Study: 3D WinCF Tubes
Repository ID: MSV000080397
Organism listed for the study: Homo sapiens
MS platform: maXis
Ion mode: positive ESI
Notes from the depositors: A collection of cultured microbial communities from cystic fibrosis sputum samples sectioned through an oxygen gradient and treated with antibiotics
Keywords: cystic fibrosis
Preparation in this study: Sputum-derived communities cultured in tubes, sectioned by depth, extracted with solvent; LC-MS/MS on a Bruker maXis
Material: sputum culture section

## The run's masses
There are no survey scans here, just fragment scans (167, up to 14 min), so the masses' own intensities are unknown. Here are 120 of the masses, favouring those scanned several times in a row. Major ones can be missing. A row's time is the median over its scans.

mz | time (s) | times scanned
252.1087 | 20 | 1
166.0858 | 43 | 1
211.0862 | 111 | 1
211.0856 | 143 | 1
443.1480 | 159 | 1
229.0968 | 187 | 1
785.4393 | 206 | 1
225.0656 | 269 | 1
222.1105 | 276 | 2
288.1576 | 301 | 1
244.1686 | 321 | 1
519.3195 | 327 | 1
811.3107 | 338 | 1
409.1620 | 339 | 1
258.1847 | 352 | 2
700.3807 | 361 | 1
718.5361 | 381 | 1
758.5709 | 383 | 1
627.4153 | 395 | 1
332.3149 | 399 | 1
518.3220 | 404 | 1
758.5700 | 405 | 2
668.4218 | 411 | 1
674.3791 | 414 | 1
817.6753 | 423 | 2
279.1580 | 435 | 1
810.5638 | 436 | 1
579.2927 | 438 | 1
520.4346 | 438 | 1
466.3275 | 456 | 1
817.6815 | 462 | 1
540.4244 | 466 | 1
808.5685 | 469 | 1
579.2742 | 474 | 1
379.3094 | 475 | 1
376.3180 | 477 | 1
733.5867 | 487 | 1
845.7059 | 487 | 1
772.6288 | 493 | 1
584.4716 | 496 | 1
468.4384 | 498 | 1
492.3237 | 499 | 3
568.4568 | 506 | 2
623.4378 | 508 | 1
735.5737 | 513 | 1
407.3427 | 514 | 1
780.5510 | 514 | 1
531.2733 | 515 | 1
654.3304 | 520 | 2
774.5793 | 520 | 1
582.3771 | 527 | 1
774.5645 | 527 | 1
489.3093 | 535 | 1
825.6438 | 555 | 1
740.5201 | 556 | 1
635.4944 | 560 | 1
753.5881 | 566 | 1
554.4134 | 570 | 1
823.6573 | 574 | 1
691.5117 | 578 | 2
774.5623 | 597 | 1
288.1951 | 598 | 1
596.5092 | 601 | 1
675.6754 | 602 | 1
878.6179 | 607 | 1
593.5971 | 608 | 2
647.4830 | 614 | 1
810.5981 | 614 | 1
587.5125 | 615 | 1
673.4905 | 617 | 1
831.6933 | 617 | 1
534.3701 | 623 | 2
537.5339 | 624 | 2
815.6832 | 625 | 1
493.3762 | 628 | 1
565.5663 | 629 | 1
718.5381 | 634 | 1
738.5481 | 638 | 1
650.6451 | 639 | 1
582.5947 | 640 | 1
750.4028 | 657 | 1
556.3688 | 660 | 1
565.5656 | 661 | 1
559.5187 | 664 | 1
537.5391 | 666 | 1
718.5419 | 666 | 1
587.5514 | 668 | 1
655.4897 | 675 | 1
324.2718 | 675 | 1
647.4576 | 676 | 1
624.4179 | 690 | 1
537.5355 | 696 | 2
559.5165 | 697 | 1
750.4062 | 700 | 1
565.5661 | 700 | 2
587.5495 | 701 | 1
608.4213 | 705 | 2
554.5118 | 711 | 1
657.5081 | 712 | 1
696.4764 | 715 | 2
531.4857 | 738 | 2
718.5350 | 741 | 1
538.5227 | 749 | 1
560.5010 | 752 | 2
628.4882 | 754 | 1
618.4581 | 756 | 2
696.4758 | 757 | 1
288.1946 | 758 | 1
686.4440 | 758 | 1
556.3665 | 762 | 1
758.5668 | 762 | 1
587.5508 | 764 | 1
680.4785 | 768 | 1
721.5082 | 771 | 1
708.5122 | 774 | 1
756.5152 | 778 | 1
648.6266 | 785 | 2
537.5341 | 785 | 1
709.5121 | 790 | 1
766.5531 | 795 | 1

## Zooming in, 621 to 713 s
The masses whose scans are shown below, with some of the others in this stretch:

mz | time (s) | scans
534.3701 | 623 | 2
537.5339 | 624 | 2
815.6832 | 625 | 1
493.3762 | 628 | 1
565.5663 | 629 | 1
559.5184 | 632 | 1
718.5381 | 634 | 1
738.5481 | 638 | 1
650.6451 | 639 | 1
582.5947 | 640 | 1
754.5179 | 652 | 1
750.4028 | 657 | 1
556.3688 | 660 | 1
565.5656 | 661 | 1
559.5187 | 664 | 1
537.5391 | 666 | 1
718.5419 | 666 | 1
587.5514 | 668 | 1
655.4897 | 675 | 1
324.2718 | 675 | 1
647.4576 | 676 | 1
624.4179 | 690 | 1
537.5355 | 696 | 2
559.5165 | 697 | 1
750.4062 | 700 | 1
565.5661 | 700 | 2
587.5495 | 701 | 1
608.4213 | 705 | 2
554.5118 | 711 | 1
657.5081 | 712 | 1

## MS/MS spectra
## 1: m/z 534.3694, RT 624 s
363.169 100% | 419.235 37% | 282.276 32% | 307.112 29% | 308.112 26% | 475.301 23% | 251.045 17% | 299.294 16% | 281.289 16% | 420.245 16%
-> Best ion formula, uncertain: C31H53NO4P+. A better scan would help confirm this.
Peaks: 419.235 = C24H36O4P+ (loss of C7H17N); 363.169 = C20H28O4P+ (loss of C11H25N); 282.276 = C18H36NO+; 251.045 = C12H12O4P+

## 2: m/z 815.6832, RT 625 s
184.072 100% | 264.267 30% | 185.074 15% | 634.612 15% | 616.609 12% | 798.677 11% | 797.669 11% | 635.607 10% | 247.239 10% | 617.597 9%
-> Precursor loses H2O to 797.669.

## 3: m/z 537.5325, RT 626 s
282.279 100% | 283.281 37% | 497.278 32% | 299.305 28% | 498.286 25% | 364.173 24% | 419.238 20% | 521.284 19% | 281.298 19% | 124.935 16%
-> Composition C34H69N2O2+; not identified further. A better scan would help confirm this. Much of the strong signal is not assigned to this ion.

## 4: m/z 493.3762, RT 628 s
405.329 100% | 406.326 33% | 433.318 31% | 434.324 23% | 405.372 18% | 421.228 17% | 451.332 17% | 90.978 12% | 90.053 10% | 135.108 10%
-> No confident match or formula.

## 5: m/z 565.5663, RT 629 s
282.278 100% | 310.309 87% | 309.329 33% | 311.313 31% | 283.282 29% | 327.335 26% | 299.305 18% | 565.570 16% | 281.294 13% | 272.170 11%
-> [M+H]+ of C36H72N2O2; a weak lead is N-[2-(hexadecanoylamino)ethyl]octadecanamide, CCCCCCCCCCCCCCCCCC(=O)NCCNC(=O)CCCCCCCCCCCCCCC or something close to it. A better scan would help confirm this.
Peaks: 565.570 = precursor; 327.335 = C20H43N2O+; 310.309 = C20H40NO+; 299.305 = C18H39N2O+; 282.278 = C18H36NO+; 281.294 = C18H37N2+

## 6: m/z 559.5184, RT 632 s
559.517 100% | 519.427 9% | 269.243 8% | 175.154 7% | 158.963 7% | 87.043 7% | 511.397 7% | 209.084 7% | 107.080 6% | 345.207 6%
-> Best ion formula, uncertain: C34H68N2NaO2+. This ion alone may not settle the call.

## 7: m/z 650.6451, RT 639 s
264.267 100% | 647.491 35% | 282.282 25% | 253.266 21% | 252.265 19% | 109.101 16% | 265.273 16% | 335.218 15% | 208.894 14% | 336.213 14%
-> C42H84NO3+; most likely C42H83NO3 as [M+H]+. No structure assigned. Much of the strong signal is not assigned to this ion.

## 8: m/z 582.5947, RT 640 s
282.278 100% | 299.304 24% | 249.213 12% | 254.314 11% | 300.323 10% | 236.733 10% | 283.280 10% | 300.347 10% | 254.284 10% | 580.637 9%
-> Best ion formula, uncertain: C36H76N3O2+. This ion alone may not settle the call.
Peaks: 300.323 = C19H42NO+; 299.304 = C18H39N2O+; 282.278 = C18H36NO+; 254.284 = C17H36N+

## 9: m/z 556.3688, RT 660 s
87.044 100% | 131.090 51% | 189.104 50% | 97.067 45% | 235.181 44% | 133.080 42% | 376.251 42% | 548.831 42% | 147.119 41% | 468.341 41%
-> Low-mass fragments fit 87.044 C4H7O2+.

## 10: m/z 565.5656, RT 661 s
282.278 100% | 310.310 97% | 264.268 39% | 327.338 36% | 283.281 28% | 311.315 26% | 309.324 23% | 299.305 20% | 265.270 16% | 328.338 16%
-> [M+H]+ of C36H72N2O2; a weak lead is N-[2-(hexadecanoylamino)ethyl]octadecanamide, CCCCCCCCCCCCCCCCCC(=O)NCCNC(=O)CCCCCCCCCCCCCCC or something close to it.
Peaks: 327.338 = C20H43N2O+; 310.310 = C20H40NO+; 309.324 = C20H41N2+; 299.305 = C18H39N2O+; 282.278 = C18H36NO+; 264.268 = C18H34N+

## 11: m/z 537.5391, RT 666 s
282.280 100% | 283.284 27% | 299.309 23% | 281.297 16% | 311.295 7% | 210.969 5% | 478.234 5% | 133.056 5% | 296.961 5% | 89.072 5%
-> [M+H]+ of C34H68N2O2; a weak lead is N-[2-(hexadecanoylamino)ethyl]hexadecanamide, CCCCCCCCCCCCCCCC(=O)NCCNC(=O)CCCCCCCCCCCCCCC or something close to it.
Peaks: 311.295 = C20H39O2+; 282.280 = C18H36NO+; 89.072 = C3H9N2O+

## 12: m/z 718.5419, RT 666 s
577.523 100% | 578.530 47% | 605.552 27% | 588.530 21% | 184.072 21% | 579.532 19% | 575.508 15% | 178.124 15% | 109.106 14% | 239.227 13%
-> Best ion formula, uncertain: C39H77NO8P+.

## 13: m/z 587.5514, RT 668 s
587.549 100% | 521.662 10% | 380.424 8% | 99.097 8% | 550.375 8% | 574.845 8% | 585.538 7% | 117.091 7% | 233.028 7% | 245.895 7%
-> Best ion formula, uncertain: C36H72N2NaO2+. This ion alone may not settle the call.

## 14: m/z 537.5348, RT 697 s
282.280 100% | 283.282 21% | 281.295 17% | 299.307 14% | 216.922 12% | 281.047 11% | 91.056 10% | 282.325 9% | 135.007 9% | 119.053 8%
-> Best ion formula, uncertain: C34H69N2O2+.
Candidates for C34H68N2O2 [M+H]+, with the chance of each: N-[2-(hexadecanoylamino)ethyl]hexadecanamide, CCCCCCCCCCCCCCCC(=O)NCCNC(=O)CCCCCCCCCCCCCCC: 0.29; 2-hexyl-N-[2-(2-hexyldecanoylamino)ethyl]decanamide, CCCCCCCCC(CCCCCC)C(=O)NCCNC(=O)C(CCCCCC)CCCCCCCC: 0.04; something else: 0.67
Peaks: 299.307 = C18H39N2O+; 282.280 = C18H36NO+; 281.295 = C18H37N2+

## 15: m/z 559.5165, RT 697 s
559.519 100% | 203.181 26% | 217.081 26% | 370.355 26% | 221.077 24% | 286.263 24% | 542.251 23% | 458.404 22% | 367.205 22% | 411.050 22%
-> Best ion formula, uncertain: C34H68N2NaO2+. This ion alone may not settle the call. Much of the strong signal is not assigned to this ion.

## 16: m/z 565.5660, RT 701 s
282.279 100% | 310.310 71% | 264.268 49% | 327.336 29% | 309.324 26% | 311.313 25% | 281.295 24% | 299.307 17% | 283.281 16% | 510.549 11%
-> Best ion formula, uncertain: C36H73N2O2+.
Candidates for C36H72N2O2 [M+H]+, with the chance of each: N-[2-(hexadecanoylamino)ethyl]octadecanamide, CCCCCCCCCCCCCCCCCC(=O)NCCNC(=O)CCCCCCCCCCCCCCC: 0.29; N-[4-(hexadecanoylamino)butyl]hexadecanamide, CCCCCCCCCCCCCCCC(=O)NCCCCNC(=O)CCCCCCCCCCCCCCC: 0.10; something else: 0.61
Peaks: 327.336 = C20H43N2O+; 310.310 = C20H40NO+; 309.324 = C20H41N2+; 282.279 = C18H36NO+; 281.295 = C18H37N2+; 264.268 = C18H34N+

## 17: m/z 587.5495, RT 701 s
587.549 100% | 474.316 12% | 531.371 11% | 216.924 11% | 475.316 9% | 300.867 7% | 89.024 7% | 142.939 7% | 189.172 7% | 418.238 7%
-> Best ion formula, uncertain: C36H72N2NaO2+. This ion alone may not settle the call.

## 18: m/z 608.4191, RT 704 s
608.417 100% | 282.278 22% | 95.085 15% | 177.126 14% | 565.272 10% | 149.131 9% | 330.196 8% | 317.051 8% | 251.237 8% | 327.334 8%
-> Best ion formula, uncertain: C36H60NNaO3P+. This ion alone may not settle the call.

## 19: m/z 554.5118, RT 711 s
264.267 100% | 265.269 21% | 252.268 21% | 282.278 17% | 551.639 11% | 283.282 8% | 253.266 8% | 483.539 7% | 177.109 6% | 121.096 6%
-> Probably Cer 34:1;O3, C34H67NO4, as [M+H]+.
Peaks: 282.278 = C18H36NO+; 264.267 = C18H34N+; 252.268 = C17H34N+

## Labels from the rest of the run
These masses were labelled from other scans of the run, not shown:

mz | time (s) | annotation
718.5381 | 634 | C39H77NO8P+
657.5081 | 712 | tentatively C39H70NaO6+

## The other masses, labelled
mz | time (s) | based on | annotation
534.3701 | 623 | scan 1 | tentatively C31H53NO4P+
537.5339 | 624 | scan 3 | probably C34H69N2O2+ (the spectrum may be mixed)
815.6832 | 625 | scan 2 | no label
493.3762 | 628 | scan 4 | no label
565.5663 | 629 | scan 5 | tentatively N-[2-(hexadecanoylamino)ethyl]octadecanamide or an isomer, C36H72N2O2 [M+H]+, usually a lab contaminant
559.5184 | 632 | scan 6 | tentatively C34H68N2NaO2+
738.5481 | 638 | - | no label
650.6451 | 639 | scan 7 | probably C42H83NO3 [M+H]+ (the spectrum may be mixed)
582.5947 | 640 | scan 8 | tentatively C36H76N3O2+
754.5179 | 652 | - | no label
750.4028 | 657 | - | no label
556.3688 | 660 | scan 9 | no label
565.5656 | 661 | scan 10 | tentatively N-[2-(hexadecanoylamino)ethyl]octadecanamide or an isomer, C36H72N2O2 [M+H]+, usually a lab contaminant
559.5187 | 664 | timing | probably [M+Na]+ of the molecule that gives 537.5391 (tentatively N-[2-(hexadecanoylamino)ethyl]hexadecanamide or an isomer), usually a lab contaminant
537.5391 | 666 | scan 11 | tentatively N-[2-(hexadecanoylamino)ethyl]hexadecanamide or an isomer, C34H68N2O2 [M+H]+, usually a lab contaminant
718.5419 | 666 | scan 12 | tentatively C39H77NO8P+
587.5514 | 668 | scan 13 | tentatively C36H72N2NaO2+
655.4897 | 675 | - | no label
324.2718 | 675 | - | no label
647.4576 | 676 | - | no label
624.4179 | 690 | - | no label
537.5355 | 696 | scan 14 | tentatively C34H69N2O2+
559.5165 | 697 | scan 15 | tentatively C34H68N2NaO2+ (the spectrum may be mixed)
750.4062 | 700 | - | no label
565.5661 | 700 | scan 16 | tentatively C36H73N2O2+
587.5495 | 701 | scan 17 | tentatively C36H72N2NaO2+
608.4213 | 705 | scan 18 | tentatively C36H60NNaO3P+
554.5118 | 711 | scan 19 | likely Cer 34:1;O3, C34H67NO4 [M+H]+

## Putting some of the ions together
- At 666 s, 2 masses probably come from one molecule, tentatively N-[2-(hexadecanoylamino)ethyl]hexadecanamide or an isomer (C34H68N2O2), usually a lab contaminant: 537.5391 [M+H]+ and 559.5187 [M+Na]+.